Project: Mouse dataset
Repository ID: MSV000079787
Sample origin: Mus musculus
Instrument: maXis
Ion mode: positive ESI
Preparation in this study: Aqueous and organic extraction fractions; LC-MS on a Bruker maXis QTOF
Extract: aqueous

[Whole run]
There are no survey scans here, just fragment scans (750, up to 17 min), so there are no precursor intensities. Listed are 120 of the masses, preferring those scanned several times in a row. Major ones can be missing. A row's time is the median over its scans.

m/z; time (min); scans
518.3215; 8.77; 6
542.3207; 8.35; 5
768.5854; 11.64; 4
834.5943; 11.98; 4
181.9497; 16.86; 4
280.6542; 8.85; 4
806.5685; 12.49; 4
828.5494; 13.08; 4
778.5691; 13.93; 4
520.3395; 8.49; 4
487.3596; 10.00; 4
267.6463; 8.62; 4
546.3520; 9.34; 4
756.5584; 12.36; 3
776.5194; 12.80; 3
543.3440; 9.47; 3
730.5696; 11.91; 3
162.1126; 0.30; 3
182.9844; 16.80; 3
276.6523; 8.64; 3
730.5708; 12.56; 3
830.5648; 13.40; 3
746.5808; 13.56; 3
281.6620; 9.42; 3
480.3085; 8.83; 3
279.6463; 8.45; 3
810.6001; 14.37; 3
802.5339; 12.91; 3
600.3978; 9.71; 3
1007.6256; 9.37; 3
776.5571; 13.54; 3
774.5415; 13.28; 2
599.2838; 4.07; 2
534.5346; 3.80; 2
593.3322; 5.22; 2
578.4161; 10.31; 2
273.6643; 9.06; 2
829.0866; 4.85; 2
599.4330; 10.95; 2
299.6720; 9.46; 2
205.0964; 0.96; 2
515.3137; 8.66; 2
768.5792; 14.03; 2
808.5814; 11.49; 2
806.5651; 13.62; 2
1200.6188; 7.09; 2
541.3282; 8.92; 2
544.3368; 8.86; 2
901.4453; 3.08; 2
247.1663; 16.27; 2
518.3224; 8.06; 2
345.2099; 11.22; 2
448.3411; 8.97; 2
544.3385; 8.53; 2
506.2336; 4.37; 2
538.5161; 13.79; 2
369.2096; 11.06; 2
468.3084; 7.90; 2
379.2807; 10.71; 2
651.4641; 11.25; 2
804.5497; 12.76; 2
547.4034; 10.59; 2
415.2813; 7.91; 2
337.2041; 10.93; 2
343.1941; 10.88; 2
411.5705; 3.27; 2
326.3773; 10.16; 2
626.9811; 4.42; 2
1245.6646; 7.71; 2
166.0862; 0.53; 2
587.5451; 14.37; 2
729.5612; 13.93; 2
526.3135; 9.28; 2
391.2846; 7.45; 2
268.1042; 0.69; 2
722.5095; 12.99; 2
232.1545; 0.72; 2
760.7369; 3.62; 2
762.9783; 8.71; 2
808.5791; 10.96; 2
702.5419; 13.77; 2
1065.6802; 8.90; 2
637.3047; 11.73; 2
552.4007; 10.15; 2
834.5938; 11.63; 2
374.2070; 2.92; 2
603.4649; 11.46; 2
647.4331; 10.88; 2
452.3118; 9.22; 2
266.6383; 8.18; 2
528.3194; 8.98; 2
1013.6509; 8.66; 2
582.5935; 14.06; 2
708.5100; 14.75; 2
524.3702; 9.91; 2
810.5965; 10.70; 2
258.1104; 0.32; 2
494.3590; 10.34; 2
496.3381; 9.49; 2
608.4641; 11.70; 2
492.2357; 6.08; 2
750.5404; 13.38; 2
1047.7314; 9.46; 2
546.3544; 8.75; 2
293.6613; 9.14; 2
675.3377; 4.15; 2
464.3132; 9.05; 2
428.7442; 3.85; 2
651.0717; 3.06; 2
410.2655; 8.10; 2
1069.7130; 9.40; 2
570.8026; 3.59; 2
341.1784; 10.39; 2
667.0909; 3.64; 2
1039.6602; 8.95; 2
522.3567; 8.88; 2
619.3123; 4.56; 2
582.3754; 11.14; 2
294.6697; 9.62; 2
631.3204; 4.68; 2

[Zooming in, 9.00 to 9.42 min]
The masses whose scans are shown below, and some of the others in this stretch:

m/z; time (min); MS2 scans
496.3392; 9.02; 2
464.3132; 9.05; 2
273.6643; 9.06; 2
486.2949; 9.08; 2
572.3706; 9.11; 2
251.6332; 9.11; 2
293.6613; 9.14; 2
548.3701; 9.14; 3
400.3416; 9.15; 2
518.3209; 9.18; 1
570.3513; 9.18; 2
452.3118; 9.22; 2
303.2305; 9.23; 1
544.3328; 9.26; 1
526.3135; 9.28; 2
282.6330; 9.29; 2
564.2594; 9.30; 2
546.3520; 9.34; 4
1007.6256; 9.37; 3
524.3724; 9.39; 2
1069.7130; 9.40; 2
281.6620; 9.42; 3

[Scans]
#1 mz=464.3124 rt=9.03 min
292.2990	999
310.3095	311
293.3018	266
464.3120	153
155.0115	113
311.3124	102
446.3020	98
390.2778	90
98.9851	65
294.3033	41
Likely formula C23H46NO6P ([M+H]+, ion C23H47NO6P+). Confidence 0.97.
Structure candidates for C23H46NO6P [M+H]+, most likely first:
- CCCCCC=CCC=CCCCCCCCCNCCOP(=O)(O)OCC(O)CO (in silico), p=14%
- other, p=86%
Annotated peaks:
- 464.3120 = C23H47NO6P+ precursor
- 446.3020 = C23H45NO5P+ (H2O lost)
- 390.2778 = C20H41NO4P+ (C3H6O2 lost)
- 310.3095 = C20H40NO+ (C3H7O5P lost)
- 292.2990 = C20H38N+ (C3H9O6P lost)
- 98.9851 = H4O4P+

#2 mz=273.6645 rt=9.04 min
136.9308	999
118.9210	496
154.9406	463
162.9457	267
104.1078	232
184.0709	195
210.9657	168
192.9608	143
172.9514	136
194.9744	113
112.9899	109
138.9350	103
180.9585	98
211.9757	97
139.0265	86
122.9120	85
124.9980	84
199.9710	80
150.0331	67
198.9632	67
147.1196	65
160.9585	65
Reads as inorganic or metal-containing ion. A better scan would help confirm this. Confidence 0.78.

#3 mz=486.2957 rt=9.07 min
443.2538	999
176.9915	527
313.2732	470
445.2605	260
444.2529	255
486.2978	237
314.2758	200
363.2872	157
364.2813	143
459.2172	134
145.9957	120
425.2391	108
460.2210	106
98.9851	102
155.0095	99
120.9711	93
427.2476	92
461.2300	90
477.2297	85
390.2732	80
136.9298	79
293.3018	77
Appears at about the same time as scan 1, and together they fit one molecule, C23H46NO6P, as [M+H]+ there and [M+Na]+ here. A weak lead: LPE O-18:2, C23H46NO6P, [M+Na]+. Confidence 0.56.
Annotated peaks:
- 486.2978 = C23H46NNaO6P+ precursor
- 444.2529 = C20H40NNaO6P+ (C3H6 lost)
- 443.2538 = C21H41NaO6P+ (C2H5N lost)
- 425.2391 = C21H39NaO5P+ (C2H7NO lost)
- 364.2813 = C20H39NNaO3+ (C3H7O3P lost)
- 363.2872 = C21H40NaO3+ (C2H6NO3P lost)
- 313.2732 = C19H37O3+ (C4H9NNaO3P lost)
- 176.9915 = C3H7NaO5P+

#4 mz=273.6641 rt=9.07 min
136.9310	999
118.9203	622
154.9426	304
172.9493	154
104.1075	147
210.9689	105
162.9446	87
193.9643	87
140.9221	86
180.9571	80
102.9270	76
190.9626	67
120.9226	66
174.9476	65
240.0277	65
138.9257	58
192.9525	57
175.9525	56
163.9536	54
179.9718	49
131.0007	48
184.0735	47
Reads as inorganic or metal-containing ion. Confidence 0.80.

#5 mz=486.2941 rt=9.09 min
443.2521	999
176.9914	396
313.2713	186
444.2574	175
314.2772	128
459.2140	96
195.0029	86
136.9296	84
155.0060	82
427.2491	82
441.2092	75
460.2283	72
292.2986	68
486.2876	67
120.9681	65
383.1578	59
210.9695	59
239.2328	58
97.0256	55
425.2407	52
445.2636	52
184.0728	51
Appears at about the same time as scan 1, and together they fit one molecule, C23H46NO6P, as [M+H]+ there and [M+Na]+ here. The ion is then C23H46NNaO6P+.
Annotated peaks:
- 443.2521 = C21H41NaO6P+ (C2H5N lost)
- 425.2407 = C21H39NaO5P+ (C2H7NO lost)
- 313.2713 = C19H37O3+ (C4H9NNaO3P lost)
- 195.0029 = C3H9NaO6P+
- 176.9914 = C3H7NaO5P+
- 120.9681 = C2H2O4P+
- 97.0256 = C3H6NaO2+

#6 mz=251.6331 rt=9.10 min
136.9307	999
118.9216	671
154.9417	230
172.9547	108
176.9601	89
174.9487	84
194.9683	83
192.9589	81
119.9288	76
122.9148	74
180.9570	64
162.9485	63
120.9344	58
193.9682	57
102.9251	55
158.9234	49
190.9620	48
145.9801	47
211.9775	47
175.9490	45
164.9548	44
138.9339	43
Reads as inorganic or metal-containing ion. Confidence 0.80.

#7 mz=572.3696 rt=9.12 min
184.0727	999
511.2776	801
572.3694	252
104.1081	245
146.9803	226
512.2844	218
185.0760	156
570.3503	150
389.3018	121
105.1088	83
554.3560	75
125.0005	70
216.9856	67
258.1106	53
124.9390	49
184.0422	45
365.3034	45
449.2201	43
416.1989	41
Likely the lipid LPC 22:4 (C30H54NO7P, [M+H]+).

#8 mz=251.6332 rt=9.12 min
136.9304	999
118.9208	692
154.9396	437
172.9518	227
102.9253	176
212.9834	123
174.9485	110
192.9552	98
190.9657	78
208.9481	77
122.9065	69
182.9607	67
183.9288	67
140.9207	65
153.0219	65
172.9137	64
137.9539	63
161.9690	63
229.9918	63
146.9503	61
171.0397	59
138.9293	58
Reads as inorganic or metal-containing ion. Confidence 0.80.

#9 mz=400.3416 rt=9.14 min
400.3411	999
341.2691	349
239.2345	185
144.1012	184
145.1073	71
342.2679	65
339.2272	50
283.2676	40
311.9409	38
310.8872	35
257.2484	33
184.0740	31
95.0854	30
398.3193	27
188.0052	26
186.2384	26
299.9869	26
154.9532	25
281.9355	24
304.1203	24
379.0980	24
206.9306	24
Ion formula C23H46NO4+; adduct and structure open. Confidence 1.00.
Annotated peaks:
- 400.3411 = C23H46NO4+ precursor
- 341.2691 = C20H37O4+ (C3H9N lost)
- 257.2484 = C16H33O2+ (C7H13NO2 lost)
- 144.1012 = C7H14NO2+
- 95.0854 = C7H11+

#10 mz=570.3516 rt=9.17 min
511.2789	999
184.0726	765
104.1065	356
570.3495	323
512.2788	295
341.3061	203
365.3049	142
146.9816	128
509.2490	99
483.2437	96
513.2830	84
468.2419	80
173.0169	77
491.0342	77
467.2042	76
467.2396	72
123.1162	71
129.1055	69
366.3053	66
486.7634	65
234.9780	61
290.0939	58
A weak lead: LPC 20:2, C28H54NO7P, [M+Na]+. Confidence 0.66.
Annotated peaks:
- 570.3495 = C28H54NNaO7P+ precursor
- 512.2788 = C24H44NNaO7P+ (C4H10 lost)
- 511.2789 = C25H45NaO7P+ (C3H9N lost)
- 341.3061 = C21H41O3+
- 146.9816 = C2H5NaO4P+
- 123.1162 = C9H15+
- 104.1065 = C5H14NO+

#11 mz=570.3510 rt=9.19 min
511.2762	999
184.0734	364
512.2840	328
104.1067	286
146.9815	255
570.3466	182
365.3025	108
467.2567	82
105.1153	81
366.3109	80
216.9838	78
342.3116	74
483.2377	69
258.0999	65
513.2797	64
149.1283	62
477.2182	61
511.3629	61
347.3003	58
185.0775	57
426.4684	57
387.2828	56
Tentative composition C28H54NNaO7P+. Confidence 0.56.
Annotated peaks:
- 570.3466 = C28H54NNaO7P+ precursor
- 511.2762 = C25H45NaO7P+ (C3H9N lost)
- 342.3116 = C22H41NNa+
- 146.9815 = C2H5NaO4P+
- 104.1067 = C5H14NO+

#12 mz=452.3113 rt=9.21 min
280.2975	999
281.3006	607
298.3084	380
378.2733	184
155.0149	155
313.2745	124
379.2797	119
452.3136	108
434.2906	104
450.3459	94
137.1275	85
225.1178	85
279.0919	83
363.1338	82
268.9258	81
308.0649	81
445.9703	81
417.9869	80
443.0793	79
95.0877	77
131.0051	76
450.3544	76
Tentative composition C22H47NO6P+. Confidence 0.54.
Annotated peaks:
- 452.3136 = C22H47NO6P+ precursor
- 313.2745 = C19H37O3+ (C3H10NO3P lost)
- 298.3084 = C19H40NO+ (C3H7O5P lost)
- 280.2975 = C19H38N+ (C3H9O6P lost)

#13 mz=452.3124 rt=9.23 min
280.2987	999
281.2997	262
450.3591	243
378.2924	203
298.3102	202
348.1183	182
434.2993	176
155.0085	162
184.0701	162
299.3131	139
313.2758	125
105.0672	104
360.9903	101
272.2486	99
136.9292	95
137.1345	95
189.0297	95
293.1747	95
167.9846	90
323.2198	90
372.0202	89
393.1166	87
Tentative composition C22H47NO6P+. Confidence 0.54.
Annotated peaks:
- 434.2993 = C22H45NO5P+ (H2O lost)
- 313.2758 = C19H37O3+ (C3H10NO3P lost)
- 298.3102 = C19H40NO+ (C3H7O5P lost)
- 280.2987 = C19H38N+ (C3H9O6P lost)
- 189.0297 = C7H10O4P+

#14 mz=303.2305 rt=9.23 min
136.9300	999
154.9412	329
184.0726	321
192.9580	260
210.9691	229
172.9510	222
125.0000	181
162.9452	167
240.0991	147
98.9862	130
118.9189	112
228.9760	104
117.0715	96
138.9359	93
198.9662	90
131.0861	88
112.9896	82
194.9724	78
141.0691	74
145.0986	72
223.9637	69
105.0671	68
Fragments with one fitting formula: 131.0861 C10H11+.

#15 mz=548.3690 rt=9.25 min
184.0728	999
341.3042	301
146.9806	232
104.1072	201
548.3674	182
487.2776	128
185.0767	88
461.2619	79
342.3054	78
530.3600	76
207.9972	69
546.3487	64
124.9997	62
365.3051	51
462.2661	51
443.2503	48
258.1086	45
Comes out with scan 10, and the two masses fit one molecule, C28H54NO7P, as [M+Na]+ there and [M+H]+ here. A weak lead: LPC 20:2, C28H54NO7P, [M+H]+. Confidence 0.70.
Annotated peaks:
- 548.3674 = C28H55NO7P+ precursor
- 530.3600 = C28H53NO6P+ (H2O lost)
- 462.2661 = C22H41NO7P+ (C6H14 lost)
- 365.3051 = C23H41O3+ (C5H14NO4P lost)
- 341.3042 = C21H41O3+
- 258.1086 = C8H21NO6P+
- 124.9997 = C2H6O4P+
- 104.1072 = C5H14NO+

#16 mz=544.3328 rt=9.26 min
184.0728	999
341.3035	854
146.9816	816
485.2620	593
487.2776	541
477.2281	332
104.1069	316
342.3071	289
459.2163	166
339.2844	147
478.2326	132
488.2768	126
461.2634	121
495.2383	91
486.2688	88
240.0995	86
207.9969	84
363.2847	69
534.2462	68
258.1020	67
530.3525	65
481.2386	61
Tentative composition C26H52NNaO7P+. Confidence 0.56.
Annotated peaks:
- 488.2768 = C22H44NNaO7P+ (C4H8 lost)
- 487.2776 = C23H45NaO7P+ (C3H7N lost)
- 485.2620 = C23H43NaO7P+ (C3H9N lost)
- 341.3035 = C21H41O3+
- 146.9816 = C2H5NaO4P+
- 104.1069 = C5H14NO+

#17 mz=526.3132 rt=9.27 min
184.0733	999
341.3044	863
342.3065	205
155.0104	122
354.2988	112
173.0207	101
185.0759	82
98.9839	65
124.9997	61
A weak lead: LPS 18:0, C24H48NO9P, [M+H]+. Confidence 0.58.
Annotated peaks:
- 354.2988 = C21H40NO3+ (C3H9O6P lost)
- 341.3044 = C21H41O3+ (C3H8NO6P lost)
- 173.0207 = C3H10O6P+
- 155.0104 = C3H8O5P+
- 124.9997 = C2H6O4P+
- 98.9839 = H4O4P+

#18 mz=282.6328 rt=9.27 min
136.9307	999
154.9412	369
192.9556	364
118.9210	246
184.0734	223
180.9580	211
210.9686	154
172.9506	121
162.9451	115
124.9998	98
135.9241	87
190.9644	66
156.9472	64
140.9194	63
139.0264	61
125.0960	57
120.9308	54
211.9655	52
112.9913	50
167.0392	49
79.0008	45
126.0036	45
Reads as inorganic or metal-containing ion. Confidence 0.80.

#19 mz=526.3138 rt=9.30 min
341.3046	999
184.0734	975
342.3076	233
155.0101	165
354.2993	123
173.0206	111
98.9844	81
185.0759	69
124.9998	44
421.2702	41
A weak lead: LPS 18:0, C24H48NO9P, [M+H]+. Confidence 0.58.
Annotated peaks:
- 421.2702 = C21H42O6P+ (C3H7NO3 lost)
- 354.2993 = C21H40NO3+ (C3H9O6P lost)
- 341.3046 = C21H41O3+ (C3H8NO6P lost)
- 173.0206 = C3H10O6P+
- 155.0101 = C3H8O5P+
- 124.9998 = C2H6O4P+
- 98.9844 = H4O4P+

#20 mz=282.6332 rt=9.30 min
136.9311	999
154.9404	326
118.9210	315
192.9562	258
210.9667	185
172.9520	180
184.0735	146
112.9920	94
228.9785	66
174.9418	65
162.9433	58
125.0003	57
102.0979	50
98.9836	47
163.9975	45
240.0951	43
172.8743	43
Reads as inorganic or metal-containing ion. Confidence 0.80.

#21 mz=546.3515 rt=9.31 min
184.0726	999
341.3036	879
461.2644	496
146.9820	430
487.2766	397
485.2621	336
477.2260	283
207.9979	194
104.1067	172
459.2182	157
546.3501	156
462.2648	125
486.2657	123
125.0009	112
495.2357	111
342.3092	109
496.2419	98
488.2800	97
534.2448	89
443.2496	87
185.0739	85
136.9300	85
Ion formula C26H54NNaO7P+; adduct and structure open. Confidence 1.00. Class: Glycerophospholipids.
Annotated peaks:
- 546.3501 = C26H54NNaO7P+ precursor
- 487.2766 = C23H45NaO7P+ (C3H9N lost)
- 461.2644 = C21H43NaO7P+ (C5H11N lost)
- 443.2496 = C21H41NaO6P+ (C5H13NO lost)
- 341.3036 = C21H41O3+
- 207.9979 = C3H8NNaO6P+
- 146.9820 = C2H5NaO4P+
- 104.1067 = C5H14NO+

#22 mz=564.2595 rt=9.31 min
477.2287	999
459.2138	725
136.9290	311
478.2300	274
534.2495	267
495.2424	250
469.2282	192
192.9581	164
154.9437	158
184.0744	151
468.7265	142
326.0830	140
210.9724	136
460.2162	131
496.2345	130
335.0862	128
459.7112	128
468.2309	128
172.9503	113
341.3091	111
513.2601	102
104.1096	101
Precursor loses CH2O to 534.2495.

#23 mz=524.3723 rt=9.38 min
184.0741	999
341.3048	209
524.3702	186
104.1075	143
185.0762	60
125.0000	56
Lipid: LPC 18:0 (C26H54NO7P, [M+H]+).
Annotated peaks:
- 524.3702 = C26H55NO7P+ precursor
- 341.3048 = C21H41O3+ (C5H14NO4P lost)
- 125.0000 = C2H6O4P+
- 104.1075 = C5H14NO+

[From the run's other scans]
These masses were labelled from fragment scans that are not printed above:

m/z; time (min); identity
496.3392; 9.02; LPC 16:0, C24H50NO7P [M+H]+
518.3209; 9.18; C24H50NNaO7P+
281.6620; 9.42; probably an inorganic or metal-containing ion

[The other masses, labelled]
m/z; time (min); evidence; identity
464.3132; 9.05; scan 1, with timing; probably [M+H]+ of the molecule that gives 486.2949 (tentatively LPE O-18:2)
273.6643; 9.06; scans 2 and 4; probably an inorganic or metal-containing ion
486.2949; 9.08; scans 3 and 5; tentatively LPE O-18:2, C23H46NO6P [M+Na]+
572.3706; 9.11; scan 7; likely LPC 22:4, C30H54NO7P [M+H]+
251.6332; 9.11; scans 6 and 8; probably an inorganic or metal-containing ion
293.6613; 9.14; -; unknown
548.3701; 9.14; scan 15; tentatively LPC 20:2, C28H54NO7P [M+H]+
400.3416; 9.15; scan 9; C23H46NO4+
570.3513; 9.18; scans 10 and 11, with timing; probably [M+Na]+ of the molecule that gives 548.3701 (tentatively LPC 20:2)
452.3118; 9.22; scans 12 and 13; tentatively C22H47NO6P+
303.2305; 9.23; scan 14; unknown
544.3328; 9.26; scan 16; tentatively C26H52NNaO7P+
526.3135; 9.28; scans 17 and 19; tentatively LPS 18:0, C24H48NO9P [M+H]+
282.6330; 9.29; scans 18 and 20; probably an inorganic or metal-containing ion
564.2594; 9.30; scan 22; unknown
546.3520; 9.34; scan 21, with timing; probably [M+Na]+ of the molecule that gives 524.3724 (LPC 18:0)
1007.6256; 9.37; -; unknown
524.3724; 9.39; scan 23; LPC 18:0, C26H54NO7P [M+H]+
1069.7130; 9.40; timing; probably [2M+Na]+ of the molecule that gives 524.3724 (LPC 18:0)

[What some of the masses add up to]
- At 9.08 min, 2 masses probably come from one molecule, tentatively LPE O-18:2 (C23H46NO6P): 486.2949 [M+Na]+ and 464.3132 [M+H]+.
- At 9.14 min, 2 masses probably come from one molecule, tentatively LPC 20:2 (C28H54NO7P): 548.3701 [M+H]+ and 570.3513 [M+Na]+.
- At 9.39 min, 3 masses probably come from one molecule, LPC 18:0 (C26H54NO7P): 524.3724 [M+H]+, 546.3520 [M+Na]+ and 1069.7130 [2M+Na]+.